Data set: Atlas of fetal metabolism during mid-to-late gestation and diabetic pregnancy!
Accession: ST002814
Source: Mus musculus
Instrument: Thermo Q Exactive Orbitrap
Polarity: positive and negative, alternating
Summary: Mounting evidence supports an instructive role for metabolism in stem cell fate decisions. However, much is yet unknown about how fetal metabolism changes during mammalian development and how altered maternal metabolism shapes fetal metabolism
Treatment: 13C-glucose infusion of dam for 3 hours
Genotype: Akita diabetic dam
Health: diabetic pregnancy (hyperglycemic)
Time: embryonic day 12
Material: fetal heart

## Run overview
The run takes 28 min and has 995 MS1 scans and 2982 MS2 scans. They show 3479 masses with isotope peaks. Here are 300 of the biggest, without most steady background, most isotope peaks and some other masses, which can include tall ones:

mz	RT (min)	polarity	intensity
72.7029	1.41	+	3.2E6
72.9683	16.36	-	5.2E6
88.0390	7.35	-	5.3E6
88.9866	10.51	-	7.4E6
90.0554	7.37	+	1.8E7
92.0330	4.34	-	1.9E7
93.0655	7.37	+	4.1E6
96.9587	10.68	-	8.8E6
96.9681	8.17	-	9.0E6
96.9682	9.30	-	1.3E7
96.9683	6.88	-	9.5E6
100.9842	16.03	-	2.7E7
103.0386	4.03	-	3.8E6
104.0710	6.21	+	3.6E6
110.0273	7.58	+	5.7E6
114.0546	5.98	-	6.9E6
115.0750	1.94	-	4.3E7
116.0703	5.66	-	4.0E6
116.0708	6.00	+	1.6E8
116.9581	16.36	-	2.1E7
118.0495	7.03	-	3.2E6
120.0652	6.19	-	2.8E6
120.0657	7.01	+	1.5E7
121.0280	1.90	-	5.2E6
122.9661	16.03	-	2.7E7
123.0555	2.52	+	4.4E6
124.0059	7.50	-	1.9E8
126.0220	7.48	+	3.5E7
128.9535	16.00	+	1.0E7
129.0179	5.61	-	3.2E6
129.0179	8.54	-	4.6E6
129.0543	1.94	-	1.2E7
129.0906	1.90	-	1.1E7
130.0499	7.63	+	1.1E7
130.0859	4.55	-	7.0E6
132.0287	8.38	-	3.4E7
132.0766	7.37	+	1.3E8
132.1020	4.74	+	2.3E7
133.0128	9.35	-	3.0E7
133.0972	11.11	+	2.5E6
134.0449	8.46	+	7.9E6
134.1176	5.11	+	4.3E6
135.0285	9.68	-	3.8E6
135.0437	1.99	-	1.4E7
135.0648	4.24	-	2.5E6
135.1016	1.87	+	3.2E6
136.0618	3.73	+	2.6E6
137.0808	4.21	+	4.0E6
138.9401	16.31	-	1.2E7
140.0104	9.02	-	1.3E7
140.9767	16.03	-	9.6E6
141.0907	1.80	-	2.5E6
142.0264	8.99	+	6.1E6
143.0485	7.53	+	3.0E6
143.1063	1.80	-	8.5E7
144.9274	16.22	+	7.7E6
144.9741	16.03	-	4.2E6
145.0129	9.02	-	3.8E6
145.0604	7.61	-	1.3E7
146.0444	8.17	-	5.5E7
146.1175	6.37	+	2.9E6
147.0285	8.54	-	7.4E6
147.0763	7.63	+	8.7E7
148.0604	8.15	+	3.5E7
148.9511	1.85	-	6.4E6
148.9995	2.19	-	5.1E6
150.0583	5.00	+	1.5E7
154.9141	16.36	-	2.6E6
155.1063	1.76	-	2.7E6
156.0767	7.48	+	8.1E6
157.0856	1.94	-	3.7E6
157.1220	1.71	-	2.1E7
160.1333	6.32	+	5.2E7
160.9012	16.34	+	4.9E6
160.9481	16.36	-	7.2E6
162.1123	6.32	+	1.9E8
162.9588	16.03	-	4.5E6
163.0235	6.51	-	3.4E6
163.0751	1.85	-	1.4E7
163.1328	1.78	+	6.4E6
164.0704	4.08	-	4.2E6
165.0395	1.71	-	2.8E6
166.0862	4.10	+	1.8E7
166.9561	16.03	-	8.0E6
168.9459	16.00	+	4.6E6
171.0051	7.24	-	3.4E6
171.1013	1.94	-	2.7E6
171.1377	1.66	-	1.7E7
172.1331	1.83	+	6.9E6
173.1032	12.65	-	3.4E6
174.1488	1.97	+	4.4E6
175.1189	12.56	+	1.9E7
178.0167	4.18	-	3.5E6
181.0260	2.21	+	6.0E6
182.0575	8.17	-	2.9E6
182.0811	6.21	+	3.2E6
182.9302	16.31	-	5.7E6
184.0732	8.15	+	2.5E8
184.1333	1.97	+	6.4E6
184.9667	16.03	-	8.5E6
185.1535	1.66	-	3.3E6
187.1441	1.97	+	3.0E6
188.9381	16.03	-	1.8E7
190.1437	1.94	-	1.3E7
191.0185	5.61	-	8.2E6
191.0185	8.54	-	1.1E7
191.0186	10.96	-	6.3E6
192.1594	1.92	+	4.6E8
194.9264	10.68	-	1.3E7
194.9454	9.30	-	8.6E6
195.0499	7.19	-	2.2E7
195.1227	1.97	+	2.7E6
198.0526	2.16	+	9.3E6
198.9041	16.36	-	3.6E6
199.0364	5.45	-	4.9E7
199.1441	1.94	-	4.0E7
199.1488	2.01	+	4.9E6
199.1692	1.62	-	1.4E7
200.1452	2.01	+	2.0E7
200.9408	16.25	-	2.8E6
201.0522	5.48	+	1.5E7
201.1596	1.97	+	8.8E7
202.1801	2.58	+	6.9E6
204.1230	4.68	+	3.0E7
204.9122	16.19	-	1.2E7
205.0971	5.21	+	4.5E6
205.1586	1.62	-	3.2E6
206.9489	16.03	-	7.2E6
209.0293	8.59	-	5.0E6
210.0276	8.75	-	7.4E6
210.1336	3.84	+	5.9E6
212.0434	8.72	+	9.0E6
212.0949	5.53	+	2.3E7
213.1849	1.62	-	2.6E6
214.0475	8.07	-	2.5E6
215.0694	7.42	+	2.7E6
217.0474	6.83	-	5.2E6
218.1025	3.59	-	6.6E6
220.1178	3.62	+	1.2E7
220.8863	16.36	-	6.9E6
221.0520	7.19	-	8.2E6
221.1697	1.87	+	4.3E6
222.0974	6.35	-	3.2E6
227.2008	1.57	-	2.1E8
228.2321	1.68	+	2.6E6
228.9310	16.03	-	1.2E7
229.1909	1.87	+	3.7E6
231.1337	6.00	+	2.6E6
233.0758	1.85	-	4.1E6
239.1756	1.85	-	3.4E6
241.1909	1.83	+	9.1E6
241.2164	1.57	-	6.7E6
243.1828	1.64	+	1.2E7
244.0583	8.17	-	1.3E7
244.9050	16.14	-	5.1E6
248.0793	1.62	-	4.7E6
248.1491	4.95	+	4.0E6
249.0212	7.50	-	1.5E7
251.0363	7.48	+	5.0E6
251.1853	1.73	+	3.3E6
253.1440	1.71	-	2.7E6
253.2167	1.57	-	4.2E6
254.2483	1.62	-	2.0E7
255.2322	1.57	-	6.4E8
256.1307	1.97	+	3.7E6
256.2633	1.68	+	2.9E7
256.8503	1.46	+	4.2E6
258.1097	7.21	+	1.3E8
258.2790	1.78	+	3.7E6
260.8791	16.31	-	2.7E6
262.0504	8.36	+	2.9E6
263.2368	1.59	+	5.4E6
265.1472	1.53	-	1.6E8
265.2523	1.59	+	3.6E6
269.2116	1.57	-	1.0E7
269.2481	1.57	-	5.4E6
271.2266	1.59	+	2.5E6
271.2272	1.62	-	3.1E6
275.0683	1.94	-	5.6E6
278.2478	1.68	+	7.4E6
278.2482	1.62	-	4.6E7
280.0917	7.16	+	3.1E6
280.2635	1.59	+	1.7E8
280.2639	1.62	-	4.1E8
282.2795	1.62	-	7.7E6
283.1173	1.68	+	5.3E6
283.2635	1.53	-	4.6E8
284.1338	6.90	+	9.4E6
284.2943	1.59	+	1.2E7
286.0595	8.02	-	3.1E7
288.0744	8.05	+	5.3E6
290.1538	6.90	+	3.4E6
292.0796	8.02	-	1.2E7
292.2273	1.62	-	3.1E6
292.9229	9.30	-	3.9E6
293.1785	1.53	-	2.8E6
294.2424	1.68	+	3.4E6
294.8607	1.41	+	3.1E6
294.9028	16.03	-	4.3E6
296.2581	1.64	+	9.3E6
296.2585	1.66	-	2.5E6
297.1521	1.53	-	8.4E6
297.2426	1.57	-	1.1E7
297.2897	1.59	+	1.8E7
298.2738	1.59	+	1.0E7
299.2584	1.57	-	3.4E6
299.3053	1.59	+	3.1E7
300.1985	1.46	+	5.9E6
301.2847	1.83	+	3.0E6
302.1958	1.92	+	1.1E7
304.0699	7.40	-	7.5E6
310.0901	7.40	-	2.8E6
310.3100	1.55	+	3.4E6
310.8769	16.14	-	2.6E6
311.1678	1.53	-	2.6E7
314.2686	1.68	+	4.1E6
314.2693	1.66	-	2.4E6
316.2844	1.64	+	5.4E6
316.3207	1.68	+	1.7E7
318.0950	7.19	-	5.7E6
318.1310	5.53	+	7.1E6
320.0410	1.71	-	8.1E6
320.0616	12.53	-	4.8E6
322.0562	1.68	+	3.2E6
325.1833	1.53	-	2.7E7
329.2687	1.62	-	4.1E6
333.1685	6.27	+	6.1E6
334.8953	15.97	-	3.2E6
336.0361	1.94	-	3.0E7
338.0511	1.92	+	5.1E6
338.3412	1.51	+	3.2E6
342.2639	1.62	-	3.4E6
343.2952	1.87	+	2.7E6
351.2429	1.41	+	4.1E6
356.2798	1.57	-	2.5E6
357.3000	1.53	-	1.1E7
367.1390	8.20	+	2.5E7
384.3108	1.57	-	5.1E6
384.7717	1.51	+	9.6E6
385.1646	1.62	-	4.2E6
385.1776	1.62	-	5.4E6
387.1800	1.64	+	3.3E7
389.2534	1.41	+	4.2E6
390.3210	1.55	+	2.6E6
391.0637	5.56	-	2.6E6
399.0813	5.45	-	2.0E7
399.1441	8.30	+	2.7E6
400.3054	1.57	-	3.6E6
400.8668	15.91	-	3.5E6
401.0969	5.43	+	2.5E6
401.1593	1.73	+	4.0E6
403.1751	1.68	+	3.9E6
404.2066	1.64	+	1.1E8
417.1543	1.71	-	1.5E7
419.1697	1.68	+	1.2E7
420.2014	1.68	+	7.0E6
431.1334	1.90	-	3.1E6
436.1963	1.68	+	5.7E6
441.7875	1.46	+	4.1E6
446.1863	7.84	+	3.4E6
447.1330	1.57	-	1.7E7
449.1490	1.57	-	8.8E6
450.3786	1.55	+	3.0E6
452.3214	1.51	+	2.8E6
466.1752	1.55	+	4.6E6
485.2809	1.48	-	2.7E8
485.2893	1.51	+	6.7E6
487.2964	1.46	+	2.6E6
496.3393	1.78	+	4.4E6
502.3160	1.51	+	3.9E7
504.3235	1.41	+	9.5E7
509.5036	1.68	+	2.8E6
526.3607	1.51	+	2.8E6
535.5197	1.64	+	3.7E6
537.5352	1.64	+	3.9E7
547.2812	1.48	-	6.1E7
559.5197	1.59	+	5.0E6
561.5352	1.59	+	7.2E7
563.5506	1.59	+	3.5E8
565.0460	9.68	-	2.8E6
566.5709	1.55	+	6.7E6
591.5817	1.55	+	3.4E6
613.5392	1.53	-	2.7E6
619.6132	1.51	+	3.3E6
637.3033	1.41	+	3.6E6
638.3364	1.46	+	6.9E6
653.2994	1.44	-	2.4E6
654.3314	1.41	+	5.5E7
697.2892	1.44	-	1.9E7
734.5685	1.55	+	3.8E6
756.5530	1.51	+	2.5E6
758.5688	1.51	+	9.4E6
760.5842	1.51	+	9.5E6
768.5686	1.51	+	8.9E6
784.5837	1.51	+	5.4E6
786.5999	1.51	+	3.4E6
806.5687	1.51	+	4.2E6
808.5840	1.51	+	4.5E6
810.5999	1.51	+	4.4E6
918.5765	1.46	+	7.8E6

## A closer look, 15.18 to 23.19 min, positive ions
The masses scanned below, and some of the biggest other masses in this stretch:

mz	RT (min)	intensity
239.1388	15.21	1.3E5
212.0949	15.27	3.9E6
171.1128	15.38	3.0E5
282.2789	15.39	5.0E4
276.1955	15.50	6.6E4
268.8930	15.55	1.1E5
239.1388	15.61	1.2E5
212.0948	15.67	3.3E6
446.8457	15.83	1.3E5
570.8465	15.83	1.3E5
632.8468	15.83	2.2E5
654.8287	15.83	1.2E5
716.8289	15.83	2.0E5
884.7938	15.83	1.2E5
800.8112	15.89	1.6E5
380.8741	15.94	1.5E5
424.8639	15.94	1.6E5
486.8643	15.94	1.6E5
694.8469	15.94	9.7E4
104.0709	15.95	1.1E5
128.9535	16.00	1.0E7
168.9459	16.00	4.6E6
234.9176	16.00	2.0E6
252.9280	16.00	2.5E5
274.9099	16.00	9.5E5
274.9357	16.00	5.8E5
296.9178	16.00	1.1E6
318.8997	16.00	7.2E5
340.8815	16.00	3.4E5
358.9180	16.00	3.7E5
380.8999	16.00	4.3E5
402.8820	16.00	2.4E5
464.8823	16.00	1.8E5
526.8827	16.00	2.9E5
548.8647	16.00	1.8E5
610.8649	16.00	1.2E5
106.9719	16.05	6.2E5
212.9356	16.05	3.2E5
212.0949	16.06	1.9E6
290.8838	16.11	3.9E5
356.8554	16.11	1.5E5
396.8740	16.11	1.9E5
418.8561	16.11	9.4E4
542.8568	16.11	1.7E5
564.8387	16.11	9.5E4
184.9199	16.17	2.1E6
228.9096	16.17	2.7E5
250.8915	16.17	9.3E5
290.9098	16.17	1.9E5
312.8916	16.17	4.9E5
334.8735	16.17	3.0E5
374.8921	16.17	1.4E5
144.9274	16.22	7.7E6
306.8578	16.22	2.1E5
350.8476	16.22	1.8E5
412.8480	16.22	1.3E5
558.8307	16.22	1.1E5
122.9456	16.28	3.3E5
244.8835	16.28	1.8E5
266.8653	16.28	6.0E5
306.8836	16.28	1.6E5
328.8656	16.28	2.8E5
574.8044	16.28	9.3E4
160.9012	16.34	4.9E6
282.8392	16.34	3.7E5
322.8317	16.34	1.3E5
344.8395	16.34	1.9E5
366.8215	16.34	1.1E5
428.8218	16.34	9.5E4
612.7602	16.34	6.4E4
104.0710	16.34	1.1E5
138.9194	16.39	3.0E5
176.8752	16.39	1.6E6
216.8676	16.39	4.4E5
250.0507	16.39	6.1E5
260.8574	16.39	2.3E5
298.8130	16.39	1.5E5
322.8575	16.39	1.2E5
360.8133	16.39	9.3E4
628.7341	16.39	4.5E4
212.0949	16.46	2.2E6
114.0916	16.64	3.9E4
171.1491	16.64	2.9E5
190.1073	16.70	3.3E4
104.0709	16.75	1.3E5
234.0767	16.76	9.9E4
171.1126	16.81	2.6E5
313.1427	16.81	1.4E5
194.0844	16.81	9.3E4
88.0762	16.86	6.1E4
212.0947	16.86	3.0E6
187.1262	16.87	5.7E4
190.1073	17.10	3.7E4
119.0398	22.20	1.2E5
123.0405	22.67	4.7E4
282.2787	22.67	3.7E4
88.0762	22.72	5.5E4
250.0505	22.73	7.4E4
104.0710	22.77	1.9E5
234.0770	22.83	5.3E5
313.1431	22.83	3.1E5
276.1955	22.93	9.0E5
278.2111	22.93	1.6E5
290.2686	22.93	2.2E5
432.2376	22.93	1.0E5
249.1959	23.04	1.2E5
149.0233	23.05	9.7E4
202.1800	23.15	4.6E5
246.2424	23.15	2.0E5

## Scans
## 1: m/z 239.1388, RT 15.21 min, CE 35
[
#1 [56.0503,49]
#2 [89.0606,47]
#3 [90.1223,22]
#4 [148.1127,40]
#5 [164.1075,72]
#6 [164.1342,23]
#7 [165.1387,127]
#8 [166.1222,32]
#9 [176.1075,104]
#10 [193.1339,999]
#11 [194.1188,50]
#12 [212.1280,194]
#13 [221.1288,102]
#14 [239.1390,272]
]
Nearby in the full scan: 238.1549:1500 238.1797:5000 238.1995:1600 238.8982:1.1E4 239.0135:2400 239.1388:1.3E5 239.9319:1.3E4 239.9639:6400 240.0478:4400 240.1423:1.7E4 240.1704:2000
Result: Composition C12H19N2O3+; not identified further. Likely class: Carboxylic acids and derivatives.
Assigned peaks:
- m/z 239.1390 C12H19N2O3+ (precursor)
- m/z 221.1288 C12H17N2O2+ (loss of H2O)
- m/z 212.1280 C11H18NO3+ (loss of HCN)
- m/z 194.1188 C11H16NO2+ (loss of CH3NO)
- m/z 193.1339 C11H17N2O+ (loss of CH2O2)
- m/z 176.1075 C11H14NO+ (loss of CH5NO2)
- m/z 165.1387 C10H17N2+ (loss of C2H2O3)
- m/z 164.1075 C10H14NO+ (loss of C2H5NO2)
- m/z 56.0503 C3H6N+ (loss of C9H13NO3)
Possible structures for C12H18N2O3 [M+H]+ (probability):
- O=C(O)C1C2CNCC(C2)C2CCCC(=O)N21 4%
- 2-amino-6-(2-formyl-5-methylpyrrol-1-yl)hexanoic acid, Cc1ccc(C=O)n1CCCCC(N)C(=O)O (in silico) 4%
- O=C(O)C1CC2(CN1)CC1(CCCC1)NC2=O 3%
- something else 89%

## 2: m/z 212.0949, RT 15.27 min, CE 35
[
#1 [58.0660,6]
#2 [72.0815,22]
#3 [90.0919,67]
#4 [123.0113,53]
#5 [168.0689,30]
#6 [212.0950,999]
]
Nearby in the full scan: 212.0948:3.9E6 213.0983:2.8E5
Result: Composition C7H18NO4S+; not identified further.
Assigned peaks:
- m/z 212.0950 C7H18NO4S+ (precursor)
- m/z 168.0689 C5H14NO3S+ (loss of C2H4O)
- m/z 123.0113 C3H7O3S+ (loss of C4H11NO)
- m/z 90.0919 C4H12NO+ (loss of C3H6O3S)
- m/z 72.0815 C4H10N+ (loss of C3H8O4S)
- m/z 58.0660 C3H8N+ (loss of C4H10O4S)

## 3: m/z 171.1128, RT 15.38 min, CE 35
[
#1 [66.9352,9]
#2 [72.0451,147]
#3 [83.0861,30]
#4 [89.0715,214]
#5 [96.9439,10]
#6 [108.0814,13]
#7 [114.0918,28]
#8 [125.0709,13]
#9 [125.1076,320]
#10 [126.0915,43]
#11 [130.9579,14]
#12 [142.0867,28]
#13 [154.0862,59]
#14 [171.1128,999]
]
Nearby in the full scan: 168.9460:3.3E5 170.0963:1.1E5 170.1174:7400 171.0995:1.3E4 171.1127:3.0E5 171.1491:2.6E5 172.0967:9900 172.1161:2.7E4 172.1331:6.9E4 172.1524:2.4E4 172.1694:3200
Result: Composition C8H15N2O2+; not identified further.
Assigned peaks:
- m/z 171.1128 C8H15N2O2+ (precursor)
- m/z 154.0862 C8H12NO2+ (loss of NH3)
- m/z 142.0867 C7H12NO2+ (loss of CH3N)
- m/z 126.0915 C7H12NO+ (loss of CH3NO)
- m/z 125.1076 C7H13N2+ (loss of CH2O2)
- m/z 114.0918 C6H12NO+ (loss of C2H3NO)
- m/z 89.0715 C3H9N2O+ (loss of C5H6O)
- m/z 83.0861 C6H11+ (loss of C2H4N2O2)
- m/z 72.0451 C3H6NO+ (loss of C5H9NO)
Possible structures for C8H14N2O2 [M+H]+ (probability):
- 1,5-diazecane-2,6-dione, O=C1CCCCNC(=O)CCN1 10%
- something else 90%

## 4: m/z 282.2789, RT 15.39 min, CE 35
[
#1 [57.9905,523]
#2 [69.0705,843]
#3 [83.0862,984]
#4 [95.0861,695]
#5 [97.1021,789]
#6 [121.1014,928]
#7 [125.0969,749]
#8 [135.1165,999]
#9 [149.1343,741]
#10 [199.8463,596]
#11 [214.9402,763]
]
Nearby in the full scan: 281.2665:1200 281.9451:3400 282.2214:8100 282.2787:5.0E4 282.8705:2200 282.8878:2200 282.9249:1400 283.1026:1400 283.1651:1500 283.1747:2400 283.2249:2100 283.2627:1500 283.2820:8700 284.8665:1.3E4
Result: Composition C18H36NO+; not identified further.
Assigned peaks:
- m/z 135.1165 C10H15+
- m/z 125.0969 C8H13O+ (loss of C10H23N)
- m/z 121.1014 C9H13+
- m/z 97.1021 C7H13+ (loss of C11H23NO)
- m/z 95.0861 C7H11+ (loss of C11H25NO)
- m/z 83.0862 C6H11+ (loss of C12H25NO)
- m/z 69.0705 C5H9+

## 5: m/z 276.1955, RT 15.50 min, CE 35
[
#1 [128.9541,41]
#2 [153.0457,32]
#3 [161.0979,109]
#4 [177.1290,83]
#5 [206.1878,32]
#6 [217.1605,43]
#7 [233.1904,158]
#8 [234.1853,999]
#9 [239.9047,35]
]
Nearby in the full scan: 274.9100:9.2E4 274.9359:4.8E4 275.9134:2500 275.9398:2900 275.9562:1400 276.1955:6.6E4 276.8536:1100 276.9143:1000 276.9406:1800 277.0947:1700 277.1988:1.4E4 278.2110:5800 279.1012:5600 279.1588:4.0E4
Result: Composition C17H26NO2+; not identified further.
Assigned peaks:
- m/z 234.1853 C15H24NO+ (loss of C2H2O)
- m/z 233.1904 C16H25O+ (loss of HNCO)
- m/z 217.1605 C15H21O+ (loss of C2H5NO)
- m/z 177.1290 C12H17O+ (loss of C5H9NO)

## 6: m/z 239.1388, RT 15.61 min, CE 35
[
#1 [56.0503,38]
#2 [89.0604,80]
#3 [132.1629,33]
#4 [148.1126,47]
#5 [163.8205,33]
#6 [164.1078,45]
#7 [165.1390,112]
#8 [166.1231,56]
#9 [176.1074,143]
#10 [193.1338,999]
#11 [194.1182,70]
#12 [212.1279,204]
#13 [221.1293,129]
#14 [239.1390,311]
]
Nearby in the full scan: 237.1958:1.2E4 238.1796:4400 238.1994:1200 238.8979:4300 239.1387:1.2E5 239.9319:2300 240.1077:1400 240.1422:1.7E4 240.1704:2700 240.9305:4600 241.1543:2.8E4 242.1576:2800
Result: Composition C12H19N2O3+; not identified further.
Assigned peaks:
- m/z 239.1390 C12H19N2O3+ (precursor)
- m/z 221.1293 C12H17N2O2+ (loss of H2O)
- m/z 212.1279 C11H18NO3+ (loss of HCN)
- m/z 194.1182 C11H16NO2+ (loss of CH3NO)
- m/z 193.1338 C11H17N2O+ (loss of CH2O2)
- m/z 176.1074 C11H14NO+ (loss of CH5NO2)
- m/z 166.1231 C10H16NO+ (loss of C2H3NO2)
- m/z 165.1390 C10H17N2+ (loss of C2H2O3)
- m/z 164.1078 C10H14NO+ (loss of C2H5NO2)
- m/z 148.1126 C10H14N+ (loss of C2H5NO3)

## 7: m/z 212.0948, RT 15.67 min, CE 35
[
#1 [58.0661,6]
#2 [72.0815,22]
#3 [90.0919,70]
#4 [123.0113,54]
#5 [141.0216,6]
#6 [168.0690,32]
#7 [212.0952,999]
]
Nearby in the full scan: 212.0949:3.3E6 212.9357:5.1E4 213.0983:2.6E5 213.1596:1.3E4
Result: Composition C7H18NO4S+; not identified further.
Assigned peaks:
- m/z 212.0952 C7H18NO4S+ (precursor)
- m/z 168.0690 C5H14NO3S+ (loss of C2H4O)
- m/z 141.0216 C3H9O4S+ (loss of C4H9N)
- m/z 123.0113 C3H7O3S+ (loss of C4H11NO)
- m/z 90.0919 C4H12NO+ (loss of C3H6O3S)
- m/z 72.0815 C4H10N+ (loss of C3H8O4S)
- m/z 58.0661 C3H8N+ (loss of C4H10O4S)

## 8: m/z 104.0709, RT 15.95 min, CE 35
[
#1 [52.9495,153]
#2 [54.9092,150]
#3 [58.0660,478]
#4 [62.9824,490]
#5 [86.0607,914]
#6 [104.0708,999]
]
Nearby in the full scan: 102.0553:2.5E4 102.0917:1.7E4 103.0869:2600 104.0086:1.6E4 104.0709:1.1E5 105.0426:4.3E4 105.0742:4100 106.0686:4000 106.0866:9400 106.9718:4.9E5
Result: Composition C4H10NO2+; not identified further.
Assigned peaks:
- m/z 104.0708 C4H10NO2+ (precursor)
- m/z 86.0607 C4H8NO+ (loss of H2O)
- m/z 58.0660 C3H8N+ (loss of CH2O2)

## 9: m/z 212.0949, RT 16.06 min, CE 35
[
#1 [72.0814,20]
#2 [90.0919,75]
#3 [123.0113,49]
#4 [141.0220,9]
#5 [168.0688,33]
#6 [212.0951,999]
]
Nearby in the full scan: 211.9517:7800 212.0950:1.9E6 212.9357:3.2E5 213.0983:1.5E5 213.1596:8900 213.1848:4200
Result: Composition C7H18NO4S+; not identified further.
Assigned peaks:
- m/z 212.0951 C7H18NO4S+ (precursor)
- m/z 168.0688 C5H14NO3S+ (loss of C2H4O)
- m/z 141.0220 C3H9O4S+ (loss of C4H9N)
- m/z 123.0113 C3H7O3S+ (loss of C4H11NO)
- m/z 90.0919 C4H12NO+ (loss of C3H6O3S)
- m/z 72.0814 C4H10N+ (loss of C3H8O4S)

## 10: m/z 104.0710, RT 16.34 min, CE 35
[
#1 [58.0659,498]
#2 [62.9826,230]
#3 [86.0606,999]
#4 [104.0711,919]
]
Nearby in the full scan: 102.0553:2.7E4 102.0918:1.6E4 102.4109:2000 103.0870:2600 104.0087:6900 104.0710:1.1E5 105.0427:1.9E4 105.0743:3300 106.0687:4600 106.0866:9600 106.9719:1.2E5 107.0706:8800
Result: Composition C4H10NO2+; not identified further.
Assigned peaks:
- m/z 104.0711 C4H10NO2+ (precursor)
- m/z 86.0606 C4H8NO+ (loss of H2O)
- m/z 58.0659 C3H8N+ (loss of CH2O2)
Possible structures for C4H9NO2 [M+H]+ (probability):
- azetidin-1-ylmethanediol, OC(O)N1CCC1 6%
- 1-hydroxy-1-(methylamino)propan-2-one, CNC(O)C(C)=O 5%
- CN1CC(O)(O)C1 (in silico) 3%
- something else 86%

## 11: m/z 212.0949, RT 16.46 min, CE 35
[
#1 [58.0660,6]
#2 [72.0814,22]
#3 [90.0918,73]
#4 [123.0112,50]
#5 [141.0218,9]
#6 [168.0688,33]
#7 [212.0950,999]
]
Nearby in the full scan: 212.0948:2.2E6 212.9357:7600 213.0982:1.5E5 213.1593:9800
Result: Composition C7H18NO4S+; not identified further.
Assigned peaks:
- m/z 212.0950 C7H18NO4S+ (precursor)
- m/z 168.0688 C5H14NO3S+ (loss of C2H4O)
- m/z 141.0218 C3H9O4S+ (loss of C4H9N)
- m/z 123.0112 C3H7O3S+ (loss of C4H11NO)
- m/z 90.0918 C4H12NO+ (loss of C3H6O3S)
- m/z 72.0814 C4H10N+ (loss of C3H8O4S)
- m/z 58.0660 C3H8N+ (loss of C4H10O4S)

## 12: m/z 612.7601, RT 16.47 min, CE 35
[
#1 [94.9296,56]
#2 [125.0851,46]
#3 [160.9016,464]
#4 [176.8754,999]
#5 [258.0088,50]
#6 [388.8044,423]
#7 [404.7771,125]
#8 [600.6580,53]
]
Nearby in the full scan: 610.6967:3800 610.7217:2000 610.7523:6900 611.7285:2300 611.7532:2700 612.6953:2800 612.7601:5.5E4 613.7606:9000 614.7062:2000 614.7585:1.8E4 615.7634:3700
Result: Reads as inorganic or metal-containing ion.

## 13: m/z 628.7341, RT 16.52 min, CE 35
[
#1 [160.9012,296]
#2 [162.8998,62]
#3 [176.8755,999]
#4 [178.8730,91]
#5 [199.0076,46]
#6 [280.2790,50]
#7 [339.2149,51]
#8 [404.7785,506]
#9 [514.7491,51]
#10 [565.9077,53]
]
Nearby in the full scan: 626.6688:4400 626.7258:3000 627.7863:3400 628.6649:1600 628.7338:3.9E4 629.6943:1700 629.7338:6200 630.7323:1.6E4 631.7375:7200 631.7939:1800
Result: Reads as inorganic or metal-containing ion.

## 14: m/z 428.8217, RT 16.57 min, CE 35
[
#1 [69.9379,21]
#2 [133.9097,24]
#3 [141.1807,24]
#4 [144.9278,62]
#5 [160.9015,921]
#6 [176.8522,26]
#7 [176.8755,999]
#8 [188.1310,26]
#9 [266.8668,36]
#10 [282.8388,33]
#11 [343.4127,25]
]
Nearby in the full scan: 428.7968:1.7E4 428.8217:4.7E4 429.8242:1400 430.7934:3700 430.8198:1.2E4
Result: Reads as inorganic or metal-containing ion.

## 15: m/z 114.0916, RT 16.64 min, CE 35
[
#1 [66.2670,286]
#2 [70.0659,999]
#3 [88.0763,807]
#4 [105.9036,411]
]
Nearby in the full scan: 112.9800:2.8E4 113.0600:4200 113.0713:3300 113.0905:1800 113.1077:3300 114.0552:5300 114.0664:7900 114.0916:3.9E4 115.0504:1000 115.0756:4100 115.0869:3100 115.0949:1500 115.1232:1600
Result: Tentative composition C6H12NO+.
Assigned peaks:
- m/z 88.0763 C4H10NO+ (loss of C2H2)
- m/z 70.0659 C4H8N+ (loss of C2H4O)

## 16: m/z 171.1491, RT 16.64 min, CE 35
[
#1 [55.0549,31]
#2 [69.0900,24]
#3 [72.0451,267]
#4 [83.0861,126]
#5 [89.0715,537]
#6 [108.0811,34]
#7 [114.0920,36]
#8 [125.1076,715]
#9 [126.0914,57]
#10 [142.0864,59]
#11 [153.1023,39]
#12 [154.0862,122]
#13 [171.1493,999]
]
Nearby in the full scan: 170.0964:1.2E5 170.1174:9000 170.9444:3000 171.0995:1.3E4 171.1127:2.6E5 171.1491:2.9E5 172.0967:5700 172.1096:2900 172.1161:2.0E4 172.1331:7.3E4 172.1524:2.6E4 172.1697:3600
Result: Likely formula C9H18N2O ([M+H]+, ion C9H19N2O+). The spectrum may be mixed.
Assigned peaks:
- m/z 171.1493 C9H19N2O+ (precursor)
- m/z 126.0914 C7H12NO+ (loss of C2H7N)
- m/z 125.1076 C7H13N2+ (loss of C2H6O)
- m/z 114.0920 C6H12NO+ (loss of C3H7N)
- m/z 108.0811 C7H10N+
- m/z 89.0715 C3H9N2O+ (loss of C6H10)
- m/z 83.0861 C6H11+ (loss of C3H8N2O)
- m/z 72.0451 C3H6NO+ (loss of C6H13N)
- m/z 55.0549 C4H7+ (loss of C5H12N2O)

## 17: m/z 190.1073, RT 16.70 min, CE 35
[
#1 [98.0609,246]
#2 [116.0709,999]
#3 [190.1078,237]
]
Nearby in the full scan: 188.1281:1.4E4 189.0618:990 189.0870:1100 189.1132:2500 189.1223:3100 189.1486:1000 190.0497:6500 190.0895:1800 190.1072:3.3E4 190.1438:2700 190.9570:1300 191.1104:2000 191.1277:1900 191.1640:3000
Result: Composition C8H16NO4+; not identified further.
Assigned peaks:
- m/z 190.1078 C8H16NO4+ (precursor)
- m/z 116.0709 C5H10NO2+ (loss of C3H6O2)
- m/z 98.0609 C5H8NO+ (loss of C3H8O3)

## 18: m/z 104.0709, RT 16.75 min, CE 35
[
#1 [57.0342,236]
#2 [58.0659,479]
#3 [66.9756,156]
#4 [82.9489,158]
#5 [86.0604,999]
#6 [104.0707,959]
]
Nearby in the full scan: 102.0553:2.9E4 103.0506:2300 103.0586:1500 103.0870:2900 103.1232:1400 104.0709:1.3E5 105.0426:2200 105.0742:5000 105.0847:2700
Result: Likely formula C4H9NO2 ([M+H]+, ion C4H10NO2+).
Assigned peaks:
- m/z 104.0707 C4H10NO2+ (precursor)
- m/z 86.0604 C4H8NO+ (loss of H2O)
- m/z 58.0659 C3H8N+ (loss of CH2O2)
- m/z 57.0342 C3H5O+ (loss of CH5NO)
Possible structures for C4H9NO2 [M+H]+ (probability):
- 3-aminoisobutanoic acid, CC(CN)C(=O)O 34%
- 4-amino-3-hydroxybutan-2-one, CC(=O)C(O)CN 5%
- something else 61%

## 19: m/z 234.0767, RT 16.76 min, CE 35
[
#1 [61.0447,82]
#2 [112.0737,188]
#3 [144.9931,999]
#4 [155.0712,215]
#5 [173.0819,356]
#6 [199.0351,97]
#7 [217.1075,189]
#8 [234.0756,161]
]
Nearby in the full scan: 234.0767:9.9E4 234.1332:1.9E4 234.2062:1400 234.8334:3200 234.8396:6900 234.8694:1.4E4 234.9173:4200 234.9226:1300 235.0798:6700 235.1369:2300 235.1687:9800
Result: [M+Na]+ of C7H17NO4S; best candidate, uncertain: C[N+](C)(CCO)CCCS(=O)(=O)[O-].
Assigned peaks:
- m/z 234.0756 C7H17NNaO4S+ (precursor)
- m/z 144.9931 C3H6NaO3S+ (loss of C4H11NO)
- m/z 112.0737 C4H11NNaO+ (loss of C3H6O3S)
Possible structures for C7H17NO4S [M+Na]+ (probability):
- C[N+](C)(CCO)CCCS(=O)(=O)[O-] 58%
- something else 42%

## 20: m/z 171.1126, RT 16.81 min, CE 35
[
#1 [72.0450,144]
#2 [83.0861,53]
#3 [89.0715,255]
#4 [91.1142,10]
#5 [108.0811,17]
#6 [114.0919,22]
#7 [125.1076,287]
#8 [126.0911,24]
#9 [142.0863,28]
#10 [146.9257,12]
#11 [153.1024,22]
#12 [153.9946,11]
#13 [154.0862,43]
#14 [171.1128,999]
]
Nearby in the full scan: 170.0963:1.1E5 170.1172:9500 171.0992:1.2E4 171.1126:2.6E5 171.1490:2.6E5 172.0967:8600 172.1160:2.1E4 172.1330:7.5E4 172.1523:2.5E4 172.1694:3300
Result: Composition C8H15N2O2+; not identified further.
Assigned peaks:
- m/z 171.1128 C8H15N2O2+ (precursor)
- m/z 154.0862 C8H12NO2+ (loss of NH3)
- m/z 153.1024 C8H13N2O+ (loss of H2O)
- m/z 142.0863 C7H12NO2+ (loss of CH3N)
- m/z 126.0911 C7H12NO+ (loss of CH3NO)
- m/z 125.1076 C7H13N2+ (loss of CH2O2)
- m/z 114.0919 C6H12NO+ (loss of C2H3NO)
- m/z 108.0811 C7H10N+ (loss of CH5NO2)
- m/z 89.0715 C3H9N2O+ (loss of C5H6O)
- m/z 83.0861 C6H11+ (loss of C2H4N2O2)
- m/z 72.0450 C3H6NO+ (loss of C5H9NO)
Possible structures for C8H14N2O2 [M+H]+ (probability):
- 1,5-diazecane-2,6-dione, O=C1CCCCNC(=O)CCN1 10%
- something else 90%

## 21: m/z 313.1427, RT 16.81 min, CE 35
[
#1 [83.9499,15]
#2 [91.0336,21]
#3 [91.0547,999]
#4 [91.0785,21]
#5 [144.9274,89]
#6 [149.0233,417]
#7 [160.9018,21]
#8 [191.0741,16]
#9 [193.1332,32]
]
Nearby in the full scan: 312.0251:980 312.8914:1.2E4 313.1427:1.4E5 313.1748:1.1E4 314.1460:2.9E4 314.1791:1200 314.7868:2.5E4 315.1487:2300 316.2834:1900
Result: Likely Benzyl butyl phthalate, CCCCOC(=O)c1ccccc1C(=O)OCc1ccccc1 or a close isomer (C19H20O4, [M+H]+).
Assigned peaks:
- m/z 149.0233 C8H5O3+ (loss of C11H16O)
- m/z 91.0547 C7H7+

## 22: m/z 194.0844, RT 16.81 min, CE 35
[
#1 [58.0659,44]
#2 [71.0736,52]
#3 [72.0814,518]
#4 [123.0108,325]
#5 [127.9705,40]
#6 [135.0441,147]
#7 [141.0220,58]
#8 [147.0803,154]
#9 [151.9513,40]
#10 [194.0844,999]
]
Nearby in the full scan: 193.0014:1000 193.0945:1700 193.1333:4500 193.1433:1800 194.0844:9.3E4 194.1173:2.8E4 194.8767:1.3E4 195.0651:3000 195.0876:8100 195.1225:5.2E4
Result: Tentative composition C7H16NO3S+.
Assigned peaks:
- m/z 194.0844 C7H16NO3S+ (precursor)
- m/z 123.0108 C3H7O3S+ (loss of C4H9N)
- m/z 72.0814 C4H10N+ (loss of C3H6O3S)
- m/z 58.0659 C3H8N+ (loss of C4H8O3S)

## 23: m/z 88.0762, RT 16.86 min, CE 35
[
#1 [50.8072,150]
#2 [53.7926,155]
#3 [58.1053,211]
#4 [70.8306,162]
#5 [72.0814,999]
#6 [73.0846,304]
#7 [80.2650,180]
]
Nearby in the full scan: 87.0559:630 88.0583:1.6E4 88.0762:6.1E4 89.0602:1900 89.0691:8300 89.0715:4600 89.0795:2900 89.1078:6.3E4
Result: Composition C4H10NO+; not identified further. Some main peaks are unassigned, so the spectrum may be mixed.

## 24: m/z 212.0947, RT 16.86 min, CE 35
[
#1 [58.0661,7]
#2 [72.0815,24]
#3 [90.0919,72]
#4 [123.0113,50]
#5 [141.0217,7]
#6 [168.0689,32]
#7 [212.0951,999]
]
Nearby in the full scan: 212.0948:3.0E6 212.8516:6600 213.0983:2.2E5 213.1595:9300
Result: Composition C7H18NO4S+; not identified further.
Assigned peaks:
- m/z 212.0951 C7H18NO4S+ (precursor)
- m/z 168.0689 C5H14NO3S+ (loss of C2H4O)
- m/z 141.0217 C3H9O4S+ (loss of C4H9N)
- m/z 123.0113 C3H7O3S+ (loss of C4H11NO)
- m/z 90.0919 C4H12NO+ (loss of C3H6O3S)
- m/z 72.0815 C4H10N+ (loss of C3H8O4S)
- m/z 58.0661 C3H8N+ (loss of C4H10O4S)

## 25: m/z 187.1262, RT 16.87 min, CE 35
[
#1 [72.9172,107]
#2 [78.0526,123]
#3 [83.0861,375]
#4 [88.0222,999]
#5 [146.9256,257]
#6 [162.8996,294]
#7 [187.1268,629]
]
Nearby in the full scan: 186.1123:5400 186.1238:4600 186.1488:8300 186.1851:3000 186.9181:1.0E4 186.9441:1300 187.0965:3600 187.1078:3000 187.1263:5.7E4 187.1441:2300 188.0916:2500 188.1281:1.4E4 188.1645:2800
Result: By mass alone: 83.0861 C6H11+. Tentative formulas, best first: C9H19N2S+ 0.43.

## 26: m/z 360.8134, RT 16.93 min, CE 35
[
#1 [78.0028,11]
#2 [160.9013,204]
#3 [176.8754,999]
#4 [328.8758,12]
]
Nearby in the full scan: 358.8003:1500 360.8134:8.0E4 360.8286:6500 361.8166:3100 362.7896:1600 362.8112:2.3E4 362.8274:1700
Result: Reads as inorganic or metal-containing ion.

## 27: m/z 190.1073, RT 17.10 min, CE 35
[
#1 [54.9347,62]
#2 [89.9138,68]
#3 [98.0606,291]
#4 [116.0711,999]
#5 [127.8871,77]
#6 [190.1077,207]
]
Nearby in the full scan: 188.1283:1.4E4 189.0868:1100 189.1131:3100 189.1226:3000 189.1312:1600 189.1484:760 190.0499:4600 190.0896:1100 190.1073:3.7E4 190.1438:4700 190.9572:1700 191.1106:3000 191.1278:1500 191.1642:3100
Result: Composition C8H16NO4+; not identified further.
Assigned peaks:
- m/z 190.1077 C8H16NO4+ (precursor)
- m/z 116.0711 C5H10NO2+ (loss of C3H6O2)
- m/z 98.0606 C5H8NO+ (loss of C3H8O3)

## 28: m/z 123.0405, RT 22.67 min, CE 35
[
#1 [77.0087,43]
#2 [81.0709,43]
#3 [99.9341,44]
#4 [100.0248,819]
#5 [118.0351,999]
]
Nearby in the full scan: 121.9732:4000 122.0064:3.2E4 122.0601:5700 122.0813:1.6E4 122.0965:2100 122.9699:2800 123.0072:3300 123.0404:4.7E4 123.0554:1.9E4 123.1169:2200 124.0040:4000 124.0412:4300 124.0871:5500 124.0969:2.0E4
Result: Probably not a sample metabolite as such: magnesium adduct ion, MgC4H7N2O+. A better scan would help confirm this.

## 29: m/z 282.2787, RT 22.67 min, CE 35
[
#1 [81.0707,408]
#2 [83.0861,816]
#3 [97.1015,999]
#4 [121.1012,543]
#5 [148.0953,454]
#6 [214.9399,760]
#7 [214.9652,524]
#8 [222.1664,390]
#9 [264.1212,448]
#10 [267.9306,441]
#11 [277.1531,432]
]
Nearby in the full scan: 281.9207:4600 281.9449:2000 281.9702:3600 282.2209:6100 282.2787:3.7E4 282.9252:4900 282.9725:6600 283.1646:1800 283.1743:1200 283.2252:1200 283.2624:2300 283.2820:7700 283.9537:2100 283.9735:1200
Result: Tentative composition C18H36NO+.

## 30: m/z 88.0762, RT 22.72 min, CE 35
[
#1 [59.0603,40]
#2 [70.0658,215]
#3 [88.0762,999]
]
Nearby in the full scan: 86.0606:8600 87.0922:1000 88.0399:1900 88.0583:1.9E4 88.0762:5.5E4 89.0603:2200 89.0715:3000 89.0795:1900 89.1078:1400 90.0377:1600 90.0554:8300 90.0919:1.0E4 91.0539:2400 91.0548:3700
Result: Likely formula C4H9NO ([M+H]+, ion C4H10NO+). A better scan would help confirm this.
Assigned peaks:
- m/z 88.0762 C4H10NO+ (precursor)
- m/z 70.0658 C4H8N+ (loss of H2O)
Possible structures for C4H9NO [M+H]+ (probability):
- Isobutyramide, CC(C)C(N)=O 12%
- 1-(methylamino)prop-1-en-1-ol, CC=C(O)NC 4%
- 2,3-dimethyloxazetidine, CC1CON1C 4%
- something else 80%

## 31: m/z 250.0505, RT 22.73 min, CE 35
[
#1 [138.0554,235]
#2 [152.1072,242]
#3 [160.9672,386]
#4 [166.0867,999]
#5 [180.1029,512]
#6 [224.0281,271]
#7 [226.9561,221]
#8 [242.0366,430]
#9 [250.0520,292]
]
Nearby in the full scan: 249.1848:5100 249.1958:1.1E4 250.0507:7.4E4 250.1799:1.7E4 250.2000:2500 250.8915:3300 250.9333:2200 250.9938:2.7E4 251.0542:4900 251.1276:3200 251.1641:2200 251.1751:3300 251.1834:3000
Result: Tentative composition C7H17KNO4S+. This ion alone may not settle the call. Some main peaks are unassigned, so the spectrum may be mixed.

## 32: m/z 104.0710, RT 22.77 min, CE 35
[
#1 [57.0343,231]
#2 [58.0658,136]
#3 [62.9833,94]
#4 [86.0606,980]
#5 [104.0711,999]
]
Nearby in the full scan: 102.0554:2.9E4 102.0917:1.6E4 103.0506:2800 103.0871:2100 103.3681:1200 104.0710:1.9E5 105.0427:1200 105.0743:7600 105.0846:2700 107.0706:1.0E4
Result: [M+H]+ of C4H9NO2; best candidate, uncertain: 3-aminoisobutanoic acid, CC(CN)C(=O)O.
Assigned peaks:
- m/z 104.0711 C4H10NO2+ (precursor)
- m/z 86.0606 C4H8NO+ (loss of H2O)
- m/z 58.0658 C3H8N+ (loss of CH2O2)
- m/z 57.0343 C3H5O+ (loss of CH5NO)
Possible structures for C4H9NO2 [M+H]+ (probability):
- 3-aminoisobutanoic acid, CC(CN)C(=O)O 62%
- something else 38%

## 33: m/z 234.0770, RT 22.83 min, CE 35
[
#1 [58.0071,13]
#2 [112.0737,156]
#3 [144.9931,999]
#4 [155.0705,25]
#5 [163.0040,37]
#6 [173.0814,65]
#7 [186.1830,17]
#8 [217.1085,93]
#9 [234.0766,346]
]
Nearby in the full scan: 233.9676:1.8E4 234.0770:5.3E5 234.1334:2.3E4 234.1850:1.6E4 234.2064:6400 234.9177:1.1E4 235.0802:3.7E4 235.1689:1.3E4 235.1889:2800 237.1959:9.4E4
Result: [M+Na]+ of C7H17NO4S; best candidate, uncertain: C[N+](C)(CCO)CCCS(=O)(=O)[O-].
Assigned peaks:
- m/z 234.0766 C7H17NNaO4S+ (precursor)
- m/z 144.9931 C3H6NaO3S+ (loss of C4H11NO)
- m/z 112.0737 C4H11NNaO+ (loss of C3H6O3S)
Possible structures for C7H17NO4S [M+Na]+ (probability):
- C[N+](C)(CCO)CCCS(=O)(=O)[O-] 59%
- something else 41%

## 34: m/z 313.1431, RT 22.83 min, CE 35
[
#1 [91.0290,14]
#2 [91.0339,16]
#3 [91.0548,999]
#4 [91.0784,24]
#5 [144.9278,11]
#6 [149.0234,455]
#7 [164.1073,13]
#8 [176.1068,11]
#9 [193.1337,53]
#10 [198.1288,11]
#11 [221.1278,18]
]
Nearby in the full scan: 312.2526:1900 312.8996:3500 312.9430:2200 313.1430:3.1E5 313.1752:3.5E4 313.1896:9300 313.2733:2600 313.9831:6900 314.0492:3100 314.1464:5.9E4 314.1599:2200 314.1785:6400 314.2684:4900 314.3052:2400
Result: Likely Benzyl butyl phthalate, CCCCOC(=O)c1ccccc1C(=O)OCc1ccccc1 or a close isomer (C19H20O4, [M+H]+).
Assigned peaks:
- m/z 149.0234 C8H5O3+ (loss of C11H16O)
- m/z 91.0548 C7H7+

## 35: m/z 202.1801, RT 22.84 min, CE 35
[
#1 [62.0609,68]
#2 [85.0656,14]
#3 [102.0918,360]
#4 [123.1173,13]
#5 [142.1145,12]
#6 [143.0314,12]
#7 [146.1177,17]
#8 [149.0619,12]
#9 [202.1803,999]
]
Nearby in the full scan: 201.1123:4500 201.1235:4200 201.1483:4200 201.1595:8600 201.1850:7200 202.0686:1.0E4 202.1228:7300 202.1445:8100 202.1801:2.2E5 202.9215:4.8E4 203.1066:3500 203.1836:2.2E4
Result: [M+H]+ of C11H23NO2, probably 4-Hydroxy-1-(2-hydroxyethyl)-2,2,6,6-tetramethylpiperidine, CC1(C)CC(O)CC(C)(C)N1CCO.
Assigned peaks:
- m/z 202.1803 C11H24NO2+ (precursor)
- m/z 146.1177 C7H16NO2+ (loss of C4H8)
- m/z 102.0918 C5H12NO+ (loss of C6H12O)
- m/z 62.0609 C2H8NO+ (loss of C9H16O)
Possible structures for C11H23NO2 [M+H]+ (probability):
- 4-Hydroxy-1-(2-hydroxyethyl)-2,2,6,6-tetramethylpiperidine, CC1(C)CC(O)CC(C)(C)N1CCO 78%
- 1-(2-hydroxyethyl)-2,2,5,6-tetramethylpiperidin-4-ol, CC1C(O)CC(C)(C)N(CCO)C1C 4%
- 1-(2-hydroxyethyl)-2,2,5,5-tetramethylpiperidin-4-ol, CC1(C)CN(CCO)C(C)(C)CC1O 4%
- something else 14%

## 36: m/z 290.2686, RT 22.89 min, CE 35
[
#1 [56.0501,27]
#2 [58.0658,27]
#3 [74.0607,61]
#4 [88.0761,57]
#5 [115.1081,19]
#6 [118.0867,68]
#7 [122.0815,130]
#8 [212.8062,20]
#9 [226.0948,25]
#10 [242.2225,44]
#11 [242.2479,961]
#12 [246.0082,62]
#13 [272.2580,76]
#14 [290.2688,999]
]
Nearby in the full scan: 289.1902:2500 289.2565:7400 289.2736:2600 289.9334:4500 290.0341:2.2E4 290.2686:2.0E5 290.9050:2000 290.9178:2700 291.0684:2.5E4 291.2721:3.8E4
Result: Likely formula C16H35NO3 ([M+H]+, ion C16H36NO3+).
Assigned peaks:
- m/z 290.2688 C16H36NO3+ (precursor)
- m/z 272.2580 C16H34NO2+ (loss of H2O)
- m/z 242.2479 C15H32NO+ (loss of CH4O2)
- m/z 122.0815 C4H12NO3+ (loss of C12H24)
- m/z 118.0867 C5H12NO2+ (loss of C11H24O)
- m/z 88.0761 C4H10NO+
- m/z 74.0607 C3H8NO+
Possible structures for C16H35NO3 [M+H]+ (probability):
- N,N-bis(2-hydroxyethyl)dodecan-1-amine oxide, CCCCCCCCCCCC[N+]([O-])(CCO)CCO 46%
- something else 54%

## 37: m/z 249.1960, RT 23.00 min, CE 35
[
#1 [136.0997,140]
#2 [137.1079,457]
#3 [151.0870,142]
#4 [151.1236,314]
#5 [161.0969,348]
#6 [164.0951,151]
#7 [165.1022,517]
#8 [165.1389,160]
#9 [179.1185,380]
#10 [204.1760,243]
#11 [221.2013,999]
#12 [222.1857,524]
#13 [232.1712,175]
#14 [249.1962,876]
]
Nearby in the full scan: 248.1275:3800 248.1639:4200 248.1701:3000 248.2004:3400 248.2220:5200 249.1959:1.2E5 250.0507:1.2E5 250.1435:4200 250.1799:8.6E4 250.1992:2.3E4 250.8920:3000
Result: Composition C15H25N2O+; not identified further.
Assigned peaks:
- m/z 249.1962 C15H25N2O+ (precursor)
- m/z 232.1712 C15H22NO+ (loss of NH3)
- m/z 222.1857 C14H24NO+ (loss of HCN)
- m/z 221.2013 C14H25N2+ (loss of CO)
- m/z 204.1760 C14H22N+ (loss of CH3NO)
- m/z 179.1185 C10H15N2O+ (loss of C5H10)
- m/z 165.1389 C10H17N2+ (loss of C5H8O)
- m/z 165.1022 C9H13N2O+ (loss of C6H12)
- m/z 164.0951 C9H12N2O+•
- m/z 161.0969 C11H13O+ (loss of C4H12N2)
- m/z 151.1236 C9H15N2+ (loss of C6H10O)
- m/z 151.0870 C8H11N2O+ (loss of C7H14)
- m/z 137.1079 C8H13N2+ (loss of C7H12O)
- m/z 136.0997 C8H12N2+•

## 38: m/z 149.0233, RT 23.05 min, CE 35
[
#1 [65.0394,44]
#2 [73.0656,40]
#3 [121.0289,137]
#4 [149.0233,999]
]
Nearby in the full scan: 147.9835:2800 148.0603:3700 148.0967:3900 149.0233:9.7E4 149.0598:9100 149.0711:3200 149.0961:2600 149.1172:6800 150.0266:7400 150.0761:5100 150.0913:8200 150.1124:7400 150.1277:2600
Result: Composition C8H5O3+; not identified further.
Assigned peaks:
- m/z 149.0233 C8H5O3+ (precursor)
- m/z 121.0289 C7H5O2+ (loss of CO)
- m/z 65.0394 C5H5+ (loss of C3O3)

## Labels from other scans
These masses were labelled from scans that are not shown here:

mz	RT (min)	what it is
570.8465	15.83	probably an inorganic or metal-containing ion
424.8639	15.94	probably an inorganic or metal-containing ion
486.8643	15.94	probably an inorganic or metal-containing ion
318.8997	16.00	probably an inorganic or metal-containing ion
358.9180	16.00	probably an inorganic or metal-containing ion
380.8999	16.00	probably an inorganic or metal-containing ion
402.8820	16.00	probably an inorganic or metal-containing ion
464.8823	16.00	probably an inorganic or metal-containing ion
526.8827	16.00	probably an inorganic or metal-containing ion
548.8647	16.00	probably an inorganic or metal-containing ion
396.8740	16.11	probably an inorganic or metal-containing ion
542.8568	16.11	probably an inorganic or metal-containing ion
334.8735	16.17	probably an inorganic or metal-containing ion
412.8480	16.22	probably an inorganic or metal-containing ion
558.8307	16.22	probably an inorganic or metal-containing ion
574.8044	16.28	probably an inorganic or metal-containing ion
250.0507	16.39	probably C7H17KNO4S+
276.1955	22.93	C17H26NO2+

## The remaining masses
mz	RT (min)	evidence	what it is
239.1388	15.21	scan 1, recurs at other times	C12H19N2O3+ (perhaps background, or a peak's tail)
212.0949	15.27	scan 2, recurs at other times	C7H18NO4S+ (perhaps background, or a peak's tail)
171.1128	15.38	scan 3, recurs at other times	C8H15N2O2+ (perhaps background, or a peak's tail)
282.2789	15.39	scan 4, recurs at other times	C18H36NO+ (perhaps background, or a peak's tail)
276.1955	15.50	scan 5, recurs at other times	C17H26NO2+ (perhaps background, or a peak's tail)
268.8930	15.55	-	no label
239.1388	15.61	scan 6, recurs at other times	C12H19N2O3+ (perhaps background, or a peak's tail)
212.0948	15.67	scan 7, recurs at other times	C7H18NO4S+ (perhaps background, or a peak's tail)
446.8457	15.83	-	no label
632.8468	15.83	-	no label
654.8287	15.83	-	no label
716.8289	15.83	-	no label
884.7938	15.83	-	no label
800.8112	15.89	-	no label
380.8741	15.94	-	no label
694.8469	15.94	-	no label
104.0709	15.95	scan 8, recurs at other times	C4H10NO2+ (perhaps background, or a peak's tail)
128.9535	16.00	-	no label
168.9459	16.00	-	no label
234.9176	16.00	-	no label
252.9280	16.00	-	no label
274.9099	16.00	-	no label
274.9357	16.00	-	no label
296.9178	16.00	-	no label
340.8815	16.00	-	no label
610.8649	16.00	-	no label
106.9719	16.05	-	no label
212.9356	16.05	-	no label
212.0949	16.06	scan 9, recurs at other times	C7H18NO4S+ (perhaps background, or a peak's tail)
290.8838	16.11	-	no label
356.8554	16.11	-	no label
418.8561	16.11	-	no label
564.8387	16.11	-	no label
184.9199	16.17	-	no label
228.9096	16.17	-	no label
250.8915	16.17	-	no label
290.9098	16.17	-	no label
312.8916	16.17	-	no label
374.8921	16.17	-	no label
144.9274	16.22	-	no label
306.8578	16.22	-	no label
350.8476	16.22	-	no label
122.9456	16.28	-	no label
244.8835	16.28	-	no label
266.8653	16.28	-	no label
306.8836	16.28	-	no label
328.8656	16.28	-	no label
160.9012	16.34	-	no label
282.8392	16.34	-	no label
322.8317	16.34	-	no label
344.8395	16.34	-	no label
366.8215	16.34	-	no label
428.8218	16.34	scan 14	probably an inorganic or metal-containing ion
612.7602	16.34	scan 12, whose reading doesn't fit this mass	no label
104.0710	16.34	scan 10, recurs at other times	C4H10NO2+ (perhaps background, or a peak's tail)
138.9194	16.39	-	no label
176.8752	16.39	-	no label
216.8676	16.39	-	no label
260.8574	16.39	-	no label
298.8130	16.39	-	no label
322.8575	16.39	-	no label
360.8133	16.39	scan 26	probably an inorganic or metal-containing ion
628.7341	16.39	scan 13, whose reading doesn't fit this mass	no label
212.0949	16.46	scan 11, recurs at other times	C7H18NO4S+ (perhaps background, or a peak's tail)
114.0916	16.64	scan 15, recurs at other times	tentatively C6H12NO+ (perhaps background, or a peak's tail)
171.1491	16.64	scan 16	probably C9H18N2O [M+H]+ (the spectrum may be mixed)
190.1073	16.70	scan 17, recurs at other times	C8H16NO4+ (perhaps background, or a peak's tail)
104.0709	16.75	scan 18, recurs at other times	probably C4H9NO2 [M+H]+ (perhaps background, or a peak's tail)
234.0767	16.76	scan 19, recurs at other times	tentatively C[N+](C)(CCO)CCCS(=O)(=O)[O-], C7H17NO4S [M+Na]+, usually a lab contaminant (perhaps background, or a peak's tail)
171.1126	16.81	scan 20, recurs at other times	C8H15N2O2+ (perhaps background, or a peak's tail)
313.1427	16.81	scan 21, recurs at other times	likely Benzyl butyl phthalate or an isomer, C19H20O4 [M+H]+, usually a lab contaminant (perhaps background, or a peak's tail)
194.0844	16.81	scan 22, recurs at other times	tentatively C7H16NO3S+ (perhaps background, or a peak's tail)
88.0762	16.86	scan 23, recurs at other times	probably C4H10NO+ (the spectrum may be mixed) (perhaps background, or a peak's tail)
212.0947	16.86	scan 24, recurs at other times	C7H18NO4S+ (perhaps background, or a peak's tail)
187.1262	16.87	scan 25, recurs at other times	no label (perhaps background, or a peak's tail)
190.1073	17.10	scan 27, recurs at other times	C8H16NO4+ (perhaps background, or a peak's tail)
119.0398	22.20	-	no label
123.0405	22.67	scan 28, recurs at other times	probably a magnesium adduct ion (perhaps background, or a peak's tail)
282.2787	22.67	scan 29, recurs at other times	tentatively C18H36NO+ (perhaps background, or a peak's tail)
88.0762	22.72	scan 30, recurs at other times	probably C4H9NO [M+H]+ (perhaps background, or a peak's tail)
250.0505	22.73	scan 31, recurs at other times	tentatively C7H17KNO4S+ (the spectrum may be mixed) (perhaps background, or a peak's tail)
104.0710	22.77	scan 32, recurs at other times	tentatively 3-aminoisobutanoic acid, C4H9NO2 [M+H]+ (perhaps background, or a peak's tail)
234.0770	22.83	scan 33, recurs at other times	tentatively C[N+](C)(CCO)CCCS(=O)(=O)[O-], C7H17NO4S [M+Na]+, usually a lab contaminant (perhaps background, or a peak's tail)
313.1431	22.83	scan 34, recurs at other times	likely Benzyl butyl phthalate or an isomer, C19H20O4 [M+H]+, usually a lab contaminant (perhaps background, or a peak's tail)
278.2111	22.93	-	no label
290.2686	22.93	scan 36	probably C16H35NO3 [M+H]+
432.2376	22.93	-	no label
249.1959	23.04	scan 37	C15H25N2O+
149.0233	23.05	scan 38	C8H5O3+
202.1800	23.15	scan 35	likely 4-Hydroxy-1-(2-hydroxyethyl)-2,2,6,6-tetramethylpiperidine, C11H23NO2 [M+H]+, usually a lab contaminant
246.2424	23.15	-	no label